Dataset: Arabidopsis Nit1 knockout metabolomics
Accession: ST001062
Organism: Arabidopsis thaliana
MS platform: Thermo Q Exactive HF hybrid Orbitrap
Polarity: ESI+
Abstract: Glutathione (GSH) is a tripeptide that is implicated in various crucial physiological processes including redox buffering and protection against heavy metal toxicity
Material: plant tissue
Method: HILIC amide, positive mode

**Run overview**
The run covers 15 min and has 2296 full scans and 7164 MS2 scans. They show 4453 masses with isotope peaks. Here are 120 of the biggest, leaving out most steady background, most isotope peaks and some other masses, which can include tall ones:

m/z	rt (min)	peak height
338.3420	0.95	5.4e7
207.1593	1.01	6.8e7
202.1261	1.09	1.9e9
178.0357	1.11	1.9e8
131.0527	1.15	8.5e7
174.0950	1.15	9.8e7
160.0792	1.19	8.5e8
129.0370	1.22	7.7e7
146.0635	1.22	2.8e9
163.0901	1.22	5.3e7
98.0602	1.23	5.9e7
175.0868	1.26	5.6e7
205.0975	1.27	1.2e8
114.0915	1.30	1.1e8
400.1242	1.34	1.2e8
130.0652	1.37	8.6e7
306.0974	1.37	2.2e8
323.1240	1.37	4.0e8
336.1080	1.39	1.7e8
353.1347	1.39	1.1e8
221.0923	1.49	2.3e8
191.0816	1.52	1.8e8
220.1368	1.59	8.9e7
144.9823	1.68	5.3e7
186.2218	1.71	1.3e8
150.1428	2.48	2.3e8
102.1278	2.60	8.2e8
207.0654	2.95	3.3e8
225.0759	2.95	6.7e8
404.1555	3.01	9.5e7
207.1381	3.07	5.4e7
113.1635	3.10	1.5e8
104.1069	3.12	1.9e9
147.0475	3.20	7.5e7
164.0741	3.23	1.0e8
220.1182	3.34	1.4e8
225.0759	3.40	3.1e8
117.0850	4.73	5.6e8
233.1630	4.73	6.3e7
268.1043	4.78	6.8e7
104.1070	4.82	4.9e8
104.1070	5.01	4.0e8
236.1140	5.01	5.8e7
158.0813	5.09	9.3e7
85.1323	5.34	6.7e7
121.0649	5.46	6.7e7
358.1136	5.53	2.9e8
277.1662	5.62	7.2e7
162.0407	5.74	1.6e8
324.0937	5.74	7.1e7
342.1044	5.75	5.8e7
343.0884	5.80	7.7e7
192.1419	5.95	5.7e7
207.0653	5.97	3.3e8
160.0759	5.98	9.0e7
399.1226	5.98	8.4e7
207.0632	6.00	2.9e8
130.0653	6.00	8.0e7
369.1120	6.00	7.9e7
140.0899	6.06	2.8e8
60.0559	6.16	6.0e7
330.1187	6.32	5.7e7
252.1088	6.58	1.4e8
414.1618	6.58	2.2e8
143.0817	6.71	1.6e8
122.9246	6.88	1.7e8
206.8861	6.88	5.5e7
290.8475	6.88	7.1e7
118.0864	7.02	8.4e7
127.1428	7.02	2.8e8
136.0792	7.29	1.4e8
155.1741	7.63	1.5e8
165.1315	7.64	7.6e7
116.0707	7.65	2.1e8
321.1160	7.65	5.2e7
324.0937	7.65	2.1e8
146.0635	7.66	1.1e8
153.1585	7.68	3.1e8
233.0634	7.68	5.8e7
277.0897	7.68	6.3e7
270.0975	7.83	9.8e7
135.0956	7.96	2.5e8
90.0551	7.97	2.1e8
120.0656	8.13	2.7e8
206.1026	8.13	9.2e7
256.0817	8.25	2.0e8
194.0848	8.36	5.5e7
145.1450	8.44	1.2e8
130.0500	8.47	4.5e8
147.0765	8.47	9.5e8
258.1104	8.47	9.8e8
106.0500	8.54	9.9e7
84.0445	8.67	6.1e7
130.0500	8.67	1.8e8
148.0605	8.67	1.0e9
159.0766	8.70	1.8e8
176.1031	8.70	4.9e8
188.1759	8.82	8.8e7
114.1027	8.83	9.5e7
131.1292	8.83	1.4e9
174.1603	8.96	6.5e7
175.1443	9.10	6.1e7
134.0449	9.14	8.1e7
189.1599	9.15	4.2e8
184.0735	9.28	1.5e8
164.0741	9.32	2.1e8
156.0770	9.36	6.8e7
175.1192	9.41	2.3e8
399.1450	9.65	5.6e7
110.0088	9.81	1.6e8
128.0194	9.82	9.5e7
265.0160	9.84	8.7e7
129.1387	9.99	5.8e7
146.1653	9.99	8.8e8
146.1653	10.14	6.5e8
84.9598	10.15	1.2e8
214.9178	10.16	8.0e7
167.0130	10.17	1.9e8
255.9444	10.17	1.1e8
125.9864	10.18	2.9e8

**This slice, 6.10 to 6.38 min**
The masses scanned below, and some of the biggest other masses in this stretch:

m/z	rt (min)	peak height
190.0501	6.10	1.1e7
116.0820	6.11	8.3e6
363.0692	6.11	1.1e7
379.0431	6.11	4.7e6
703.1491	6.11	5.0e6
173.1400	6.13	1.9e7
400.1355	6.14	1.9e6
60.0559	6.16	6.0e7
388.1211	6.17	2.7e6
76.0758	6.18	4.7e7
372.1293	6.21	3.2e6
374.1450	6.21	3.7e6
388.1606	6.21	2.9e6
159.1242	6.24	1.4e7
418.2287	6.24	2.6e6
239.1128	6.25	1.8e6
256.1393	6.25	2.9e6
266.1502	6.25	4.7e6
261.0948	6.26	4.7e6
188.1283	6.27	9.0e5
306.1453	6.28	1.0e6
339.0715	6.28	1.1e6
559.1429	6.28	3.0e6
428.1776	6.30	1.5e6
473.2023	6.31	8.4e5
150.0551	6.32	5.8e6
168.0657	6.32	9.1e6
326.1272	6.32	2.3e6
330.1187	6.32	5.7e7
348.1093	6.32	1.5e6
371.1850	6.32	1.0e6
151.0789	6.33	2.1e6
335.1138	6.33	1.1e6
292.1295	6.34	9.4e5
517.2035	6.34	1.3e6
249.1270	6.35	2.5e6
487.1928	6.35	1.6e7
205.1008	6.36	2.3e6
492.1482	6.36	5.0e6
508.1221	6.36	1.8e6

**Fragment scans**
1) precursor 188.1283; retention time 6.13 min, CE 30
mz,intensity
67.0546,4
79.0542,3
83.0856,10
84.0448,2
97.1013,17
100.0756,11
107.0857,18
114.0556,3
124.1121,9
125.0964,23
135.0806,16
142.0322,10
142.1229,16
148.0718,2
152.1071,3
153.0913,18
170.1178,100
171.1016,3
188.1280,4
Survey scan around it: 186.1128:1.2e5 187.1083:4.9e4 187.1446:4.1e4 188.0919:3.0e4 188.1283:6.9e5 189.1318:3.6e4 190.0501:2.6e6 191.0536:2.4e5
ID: C9H18NO3+; most likely C9H17NO3 as [M+H]+. No structure assigned.
Possible structures for C9H17NO3 [M+H]+ (probability):
  35% 9-amino-9-oxononanoic acid, NC(=O)CCCCCCCC(=O)O
  7% 8-amino-7-oxononanoic acid, CC(N)C(=O)CCCCCC(=O)O
  5% 8-amino-2-methyl-8-oxooctanoic acid, CC(CCCCCC(N)=O)C(=O)O
  53% none of these
Assigned peaks:
  m/z 188.1280 C9H18NO3+ (precursor)
  m/z 170.1178 C9H16NO2+ (loss of H2O)
  m/z 153.0913 C9H13O2+ (loss of H2O + NH3)
  m/z 142.1229 C8H16NO+ (loss of CH2O2)
  m/z 135.0806 C9H11O+ (loss of 2 H2O + NH3)
  m/z 125.0964 C8H13O+ (loss of CH5NO2)
  m/z 124.1121 C8H14N+ (loss of CH2O2 + H2O)
  m/z 107.0857 C8H11+
  m/z 100.0756 C5H10NO+ (loss of C4H8O2)
  m/z 97.1013 C7H13+ (loss of C2H5NO3)
  m/z 83.0856 C6H11+ (loss of C3H7NO3)

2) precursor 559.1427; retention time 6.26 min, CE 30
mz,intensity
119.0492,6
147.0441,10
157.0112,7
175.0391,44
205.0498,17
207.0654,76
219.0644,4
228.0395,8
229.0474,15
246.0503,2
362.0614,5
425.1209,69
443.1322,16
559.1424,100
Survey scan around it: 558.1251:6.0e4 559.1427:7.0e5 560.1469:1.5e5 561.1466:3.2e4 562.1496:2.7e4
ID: C25H28NaO13+; most likely C25H28O13 as [M+Na]+. No structure assigned.
Assigned peaks:
  m/z 559.1424 C25H28NaO13+ (precursor)
  m/z 443.1322 C21H24NaO9+ (loss of C4H4O4)
  m/z 425.1209 C21H22NaO8+ (loss of C4H6O5)
  m/z 229.0474 C11H10NaO4+
  m/z 207.0654 C11H11O4+
  m/z 205.0498 C11H9O4+
  m/z 175.0391 C10H7O3+
  m/z 157.0112 C4H6NaO5+
  m/z 147.0441 C9H7O2+
  m/z 119.0492 C8H7O+

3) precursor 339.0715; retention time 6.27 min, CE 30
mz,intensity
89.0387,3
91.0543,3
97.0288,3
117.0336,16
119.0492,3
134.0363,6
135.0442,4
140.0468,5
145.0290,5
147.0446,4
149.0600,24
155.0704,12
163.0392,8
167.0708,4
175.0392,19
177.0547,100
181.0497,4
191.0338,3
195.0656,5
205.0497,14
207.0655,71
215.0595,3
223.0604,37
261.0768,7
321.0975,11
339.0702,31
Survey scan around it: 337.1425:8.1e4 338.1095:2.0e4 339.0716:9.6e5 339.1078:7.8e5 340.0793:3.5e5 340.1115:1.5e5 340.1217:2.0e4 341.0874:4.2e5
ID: C15H15O9+; most likely C15H14O9 as [M+H]+. No structure assigned.
Assigned peaks:
  m/z 339.0702 C15H15O9+ (precursor)
  m/z 261.0768 C14H13O5+ (loss of CH2O4)
  m/z 223.0604 C11H11O5+ (loss of C4H4O4)
  m/z 207.0655 C11H11O4+ (loss of C4H4O5)
  m/z 205.0497 C11H9O4+ (loss of C4H6O5)
  m/z 195.0656 C10H11O4+ (loss of C5H4O5)
  m/z 177.0547 C10H9O3+ (loss of C5H6O6)
  m/z 175.0392 C10H7O3+ (loss of C5H8O6)
  m/z 167.0708 C9H11O3+ (loss of C6H4O6)
  m/z 163.0392 C9H7O3+ (loss of C6H8O6)
  m/z 155.0704 C8H11O3+ (loss of C7H4O6)
  m/z 149.0600 C9H9O2+ (loss of C6H6O7)
  m/z 147.0446 C9H7O2+ (loss of C6H8O7)
  m/z 145.0290 C9H5O2+ (loss of C6H10O7)
  m/z 135.0442 C8H7O2+
  m/z 117.0336 C8H5O+

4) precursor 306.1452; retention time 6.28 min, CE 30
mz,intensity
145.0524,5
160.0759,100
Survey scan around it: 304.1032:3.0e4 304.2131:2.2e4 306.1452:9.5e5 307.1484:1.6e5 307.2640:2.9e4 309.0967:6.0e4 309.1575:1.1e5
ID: Best ion formula, uncertain: C15H20N3O4+.
Possible structures for C15H19N3O4 [M+H]+ (probability):
  36% NC(CCC(=O)NCCc1c[nH]c2ccc(O)cc12)C(=O)O
  4% NC(CCC(=O)O)C(=O)NCCc1c[nH]c2ccc(O)cc12
  60% none of these
Assigned peaks:
  m/z 160.0759 C10H10NO+ (loss of C5H10N2O3)

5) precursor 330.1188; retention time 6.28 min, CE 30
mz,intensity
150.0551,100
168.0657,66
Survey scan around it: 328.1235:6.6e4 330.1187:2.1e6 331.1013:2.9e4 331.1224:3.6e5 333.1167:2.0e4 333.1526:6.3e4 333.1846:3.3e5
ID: C14H20NO8+; most likely C14H19NO8 as [M+H]+. No structure assigned.
Assigned peaks:
  m/z 168.0657 C8H10NO3+ (loss of C6H10O5)
  m/z 150.0551 C8H8NO2+ (loss of C6H12O6)

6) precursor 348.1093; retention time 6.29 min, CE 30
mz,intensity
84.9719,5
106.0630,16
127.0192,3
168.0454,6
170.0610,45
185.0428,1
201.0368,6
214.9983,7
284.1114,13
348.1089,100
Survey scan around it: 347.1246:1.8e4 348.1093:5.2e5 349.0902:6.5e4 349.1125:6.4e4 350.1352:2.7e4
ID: C12H23NNaO7S+; most likely C12H23NO7S as [M+Na]+. No structure assigned. Another ion of the same compound would help confirm this.
Assigned peaks:
  m/z 348.1089 C12H23NNaO7S+ (precursor)
  m/z 284.1114 C11H19NNaO6+ (loss of CH4OS)
  m/z 214.9983 C6H8NaO5S+ (loss of C6H15NO2)
  m/z 201.0368 C6H10NaO6+ (loss of C6H13NOS)
  m/z 168.0454 C6H11NNaOS+ (loss of C6H12O6)
  m/z 127.0192 C4H8NaOS+
  m/z 106.0630 C5H9NNa+
  m/z 84.9719 CH2NaOS+

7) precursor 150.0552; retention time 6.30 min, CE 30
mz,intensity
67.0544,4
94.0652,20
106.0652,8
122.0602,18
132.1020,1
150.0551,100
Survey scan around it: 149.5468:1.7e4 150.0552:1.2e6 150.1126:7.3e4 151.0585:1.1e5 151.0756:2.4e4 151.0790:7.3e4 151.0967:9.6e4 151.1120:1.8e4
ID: Comes out with scan 5, which has this ion among its fragments, so it may be a piece broken off in the ion source. Going by this scan only: Ion formula C8H8NO2+; adduct and structure open.
Assigned peaks:
  m/z 150.0551 C8H8NO2+ (precursor)
  m/z 122.0602 C7H8NO+ (loss of CO)
  m/z 106.0652 C7H8N+ (loss of CO2)
  m/z 94.0652 C6H8N+ (loss of C2O2)
  m/z 67.0544 C5H7+ (loss of C3HNO2)

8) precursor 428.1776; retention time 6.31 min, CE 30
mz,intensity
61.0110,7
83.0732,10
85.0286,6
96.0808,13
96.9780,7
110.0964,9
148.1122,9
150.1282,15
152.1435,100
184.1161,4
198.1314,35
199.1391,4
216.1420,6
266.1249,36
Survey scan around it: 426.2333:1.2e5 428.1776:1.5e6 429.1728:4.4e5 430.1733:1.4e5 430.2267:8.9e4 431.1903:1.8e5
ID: Best ion formula, uncertain: C17H34NO7S2+.
Possible structures for C17H33NO7S2 [M+H]+ (probability):
  15% C[S+]([O-])CCCCCCCCCC(=NO)SC1OC(CO)C(O)C(O)C1O (in silico)
  85% none of these
Assigned peaks:
  m/z 266.1249 C11H24NO2S2+ (loss of C6H10O5)
  m/z 216.1420 C11H22NOS+
  m/z 198.1314 C11H20NS+
  m/z 152.1435 C10H18N+
  m/z 150.1282 C10H16N+
  m/z 148.1122 C10H14N+
  m/z 110.0964 C7H12N+
  m/z 96.9780 CH5OS2+
  m/z 96.0808 C6H10N+
  m/z 85.0286 C4H5O2+
  m/z 61.0110 C2H5S+

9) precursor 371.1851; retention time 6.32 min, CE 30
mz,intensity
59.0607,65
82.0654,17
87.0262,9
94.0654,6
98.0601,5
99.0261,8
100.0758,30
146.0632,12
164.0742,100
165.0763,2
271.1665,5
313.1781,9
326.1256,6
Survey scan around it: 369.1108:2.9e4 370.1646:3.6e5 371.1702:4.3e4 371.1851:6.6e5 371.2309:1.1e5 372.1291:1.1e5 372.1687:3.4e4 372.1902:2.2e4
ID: By mass alone: 100.0758 C5H10NO+, 94.0654 C6H8N+, 82.0654 C5H8N+, 59.0607 C2H7N2+. Ranked ion formulas (unconfirmed): C14H31N2O7S+ 0.13. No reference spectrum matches.

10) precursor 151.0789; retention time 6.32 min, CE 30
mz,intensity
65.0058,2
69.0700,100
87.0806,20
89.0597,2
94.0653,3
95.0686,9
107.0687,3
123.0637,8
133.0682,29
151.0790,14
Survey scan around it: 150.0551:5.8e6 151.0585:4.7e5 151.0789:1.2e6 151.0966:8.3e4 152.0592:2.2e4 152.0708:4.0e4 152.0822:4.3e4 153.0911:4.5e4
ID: C6H15O2S+; most likely C6H14O2S as [M+H]+. No structure assigned.
Possible structures for C6H14O2S [M+H]+ (probability):
  22% 5-methylsulfinylpentan-1-ol, CS(=O)CCCCCO
  3% CC(O)CC(C)S(C)=O (in silico)
  75% none of these
Assigned peaks:
  m/z 151.0790 C6H15O2S+ (precursor)
  m/z 133.0682 C6H13OS+ (loss of H2O)
  m/z 87.0806 C5H11O+ (loss of CH4OS)
  m/z 69.0700 C5H9+

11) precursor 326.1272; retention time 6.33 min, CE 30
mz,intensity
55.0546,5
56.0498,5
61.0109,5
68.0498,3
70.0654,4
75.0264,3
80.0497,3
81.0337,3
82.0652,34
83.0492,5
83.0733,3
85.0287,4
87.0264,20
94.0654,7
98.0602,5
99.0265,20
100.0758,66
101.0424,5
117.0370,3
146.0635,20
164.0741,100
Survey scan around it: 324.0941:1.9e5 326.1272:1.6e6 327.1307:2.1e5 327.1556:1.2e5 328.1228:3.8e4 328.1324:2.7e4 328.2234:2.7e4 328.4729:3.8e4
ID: Comes out with scan 6, and together they fit one molecule, C12H23NO7S, as [M+Na]+ there and [M+H]+ here. That would make the ion C12H24NO7S+.
Assigned peaks:
  m/z 164.0741 C6H14NO2S+ (loss of C6H10O5)
  m/z 146.0635 C6H12NOS+ (loss of C6H12O6)
  m/z 101.0424 C5H9S+
  m/z 100.0758 C5H10NO+
  m/z 99.0265 C5H7S+
  m/z 98.0602 C5H8NO+
  m/z 94.0654 C6H8N+
  m/z 87.0264 C4H7S+
  m/z 83.0492 C5H7O+
  m/z 82.0652 C5H8N+
  m/z 61.0109 C2H5S+
  m/z 56.0498 C3H6N+
  m/z 55.0546 C4H7+

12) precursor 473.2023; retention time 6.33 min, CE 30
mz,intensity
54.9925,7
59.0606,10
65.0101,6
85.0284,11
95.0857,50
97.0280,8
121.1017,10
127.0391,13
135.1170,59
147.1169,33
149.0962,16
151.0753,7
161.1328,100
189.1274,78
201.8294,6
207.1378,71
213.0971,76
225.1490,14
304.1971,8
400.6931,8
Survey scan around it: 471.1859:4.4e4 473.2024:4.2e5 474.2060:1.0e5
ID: C22H33O11+; most likely C22H32O11 as [M+H]+. No structure assigned.
Assigned peaks:
  m/z 225.1490 C13H21O3+
  m/z 213.0971 C7H17O7+
  m/z 207.1378 C13H19O2+
  m/z 189.1274 C13H17O+
  m/z 161.1328 C12H17+
  m/z 151.0753 C9H11O2+
  m/z 149.0962 C10H13O+
  m/z 147.1169 C11H15+
  m/z 135.1170 C10H15+
  m/z 127.0391 C6H7O3+
  m/z 121.1017 C9H13+
  m/z 97.0280 C5H5O2+
  m/z 95.0857 C7H11+
  m/z 85.0284 C4H5O2+

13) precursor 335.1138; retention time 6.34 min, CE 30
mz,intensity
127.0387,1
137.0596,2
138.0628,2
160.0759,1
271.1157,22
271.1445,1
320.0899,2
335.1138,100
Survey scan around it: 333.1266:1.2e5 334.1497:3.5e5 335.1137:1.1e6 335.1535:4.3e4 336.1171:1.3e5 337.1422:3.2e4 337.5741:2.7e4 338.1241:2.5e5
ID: C12H24NaO7S+; most likely C12H24O7S as [M+Na]+. No structure assigned. Another ion of the same compound would help confirm this.
Assigned peaks:
  m/z 335.1138 C12H24NaO7S+ (precursor)
  m/z 271.1157 C11H20NaO6+ (loss of CH4OS)
  m/z 137.0596 C8H9O2+

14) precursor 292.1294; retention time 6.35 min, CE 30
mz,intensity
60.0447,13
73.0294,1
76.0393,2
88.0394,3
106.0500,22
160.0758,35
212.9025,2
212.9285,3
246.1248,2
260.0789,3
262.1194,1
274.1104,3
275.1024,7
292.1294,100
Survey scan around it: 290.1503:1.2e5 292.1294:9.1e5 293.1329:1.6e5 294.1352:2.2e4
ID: Ion formula C14H18N3O4+; adduct and structure open.
Assigned peaks:
  m/z 292.1294 C14H18N3O4+ (precursor)
  m/z 275.1024 C14H15N2O4+ (loss of NH3)
  m/z 246.1248 C13H16N3O2+ (loss of CH2O2)
  m/z 160.0758 C10H10NO+ (loss of C4H8N2O3)
  m/z 106.0500 C3H8NO3+ (loss of C11H10N2O)
  m/z 88.0394 C3H6NO2+
  m/z 76.0393 C2H6NO2+
  m/z 60.0447 C2H6NO+

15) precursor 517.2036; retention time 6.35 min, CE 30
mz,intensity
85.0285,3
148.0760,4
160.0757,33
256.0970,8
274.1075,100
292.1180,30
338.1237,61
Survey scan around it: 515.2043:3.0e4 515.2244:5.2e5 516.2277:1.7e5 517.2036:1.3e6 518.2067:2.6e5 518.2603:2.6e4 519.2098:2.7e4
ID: Level 4: C22H33N2O12+.
Assigned peaks:
  m/z 338.1237 C16H20NO7+ (loss of C6H13NO5)
  m/z 292.1180 C15H18NO5+
  m/z 274.1075 C15H16NO4+
  m/z 256.0970 C15H14NO3+
  m/z 160.0757 C10H10NO+
  m/z 148.0760 C9H10NO+

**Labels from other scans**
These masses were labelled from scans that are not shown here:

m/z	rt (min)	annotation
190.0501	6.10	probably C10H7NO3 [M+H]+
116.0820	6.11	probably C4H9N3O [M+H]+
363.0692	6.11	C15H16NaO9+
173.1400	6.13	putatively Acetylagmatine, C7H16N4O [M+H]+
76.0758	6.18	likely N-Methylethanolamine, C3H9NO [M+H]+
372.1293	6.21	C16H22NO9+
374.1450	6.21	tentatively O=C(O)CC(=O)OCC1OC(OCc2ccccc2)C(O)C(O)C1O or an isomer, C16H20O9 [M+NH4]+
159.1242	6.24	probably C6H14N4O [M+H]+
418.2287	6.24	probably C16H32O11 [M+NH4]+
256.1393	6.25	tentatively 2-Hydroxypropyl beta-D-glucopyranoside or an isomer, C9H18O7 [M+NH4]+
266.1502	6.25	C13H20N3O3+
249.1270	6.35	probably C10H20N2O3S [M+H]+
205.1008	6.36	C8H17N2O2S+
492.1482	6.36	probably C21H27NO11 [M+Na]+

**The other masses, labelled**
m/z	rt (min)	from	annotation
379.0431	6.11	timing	probably [M+K]+ of the molecule that gives 363.0692 (C15H16O9)
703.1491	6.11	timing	probably [2M+Na]+ of the molecule that gives 363.0692 (C15H16O9)
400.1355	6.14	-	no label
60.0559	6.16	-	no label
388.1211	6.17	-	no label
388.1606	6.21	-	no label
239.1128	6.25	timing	probably [M+H]+ of the molecule that gives 256.1393 (tentatively 2-Hydroxypropyl beta-D-glucopyranoside or an isomer)
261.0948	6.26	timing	probably [M+Na]+ of the molecule that gives 256.1393 (tentatively 2-Hydroxypropyl beta-D-glucopyranoside or an isomer)
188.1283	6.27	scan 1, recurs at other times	probably C9H17NO3 [M+H]+ (perhaps background, or a peak's tail)
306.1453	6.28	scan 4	tentatively C15H20N3O4+
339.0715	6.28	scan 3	probably C15H14O9 [M+H]+
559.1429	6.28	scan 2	probably C25H28O13 [M+Na]+
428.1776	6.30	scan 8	tentatively C17H34NO7S2+
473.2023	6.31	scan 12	probably C22H32O11 [M+H]+
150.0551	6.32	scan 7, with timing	C8H8NO2+, probably an in-source fragment of the molecule that gives 330.1187 (C14H19NO8)
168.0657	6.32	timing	probably an in-source fragment of the molecule that gives 330.1187 (C14H19NO8)
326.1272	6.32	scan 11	probably C12H23NO7S [M+H]+
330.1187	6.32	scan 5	probably C14H19NO8 [M+H]+
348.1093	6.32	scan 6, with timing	probably [M+Na]+ of the molecule that gives 326.1272 (C12H23NO7S)
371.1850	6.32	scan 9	no label
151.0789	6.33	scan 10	probably C6H14O2S [M+H]+
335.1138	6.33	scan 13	probably C12H24O7S [M+Na]+
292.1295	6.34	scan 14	C14H18N3O4+
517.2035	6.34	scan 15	C22H33N2O12+
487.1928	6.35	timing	probably [M+NH4]+ of the molecule that gives 492.1482 (C21H27NO11)
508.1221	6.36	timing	probably [M+K]+ of the molecule that gives 492.1482 (C21H27NO11)

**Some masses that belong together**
- At 6.11 min, 3 masses probably come from one molecule, C15H16O9: 363.0692 [M+Na]+, 379.0431 [M+K]+ and 703.1491 [2M+Na]+.
- At 6.25 min, 3 masses probably come from one molecule, tentatively 2-Hydroxypropyl beta-D-glucopyranoside or an isomer (C9H18O7): 256.1393 [M+NH4]+, 239.1128 [M+H]+ and 261.0948 [M+Na]+.
- At 6.32 min, 3 masses probably come from one molecule, C14H19NO8: 330.1187 [M+H]+, 150.0551 fragment and 168.0657 fragment.
- At 6.32 min, 2 masses probably come from one molecule, C12H23NO7S: 326.1272 [M+H]+ and 348.1093 [M+Na]+.
- At 6.36 min, 3 masses probably come from one molecule, C21H27NO11: 492.1482 [M+Na]+, 487.1928 [M+NH4]+ and 508.1221 [M+K]+.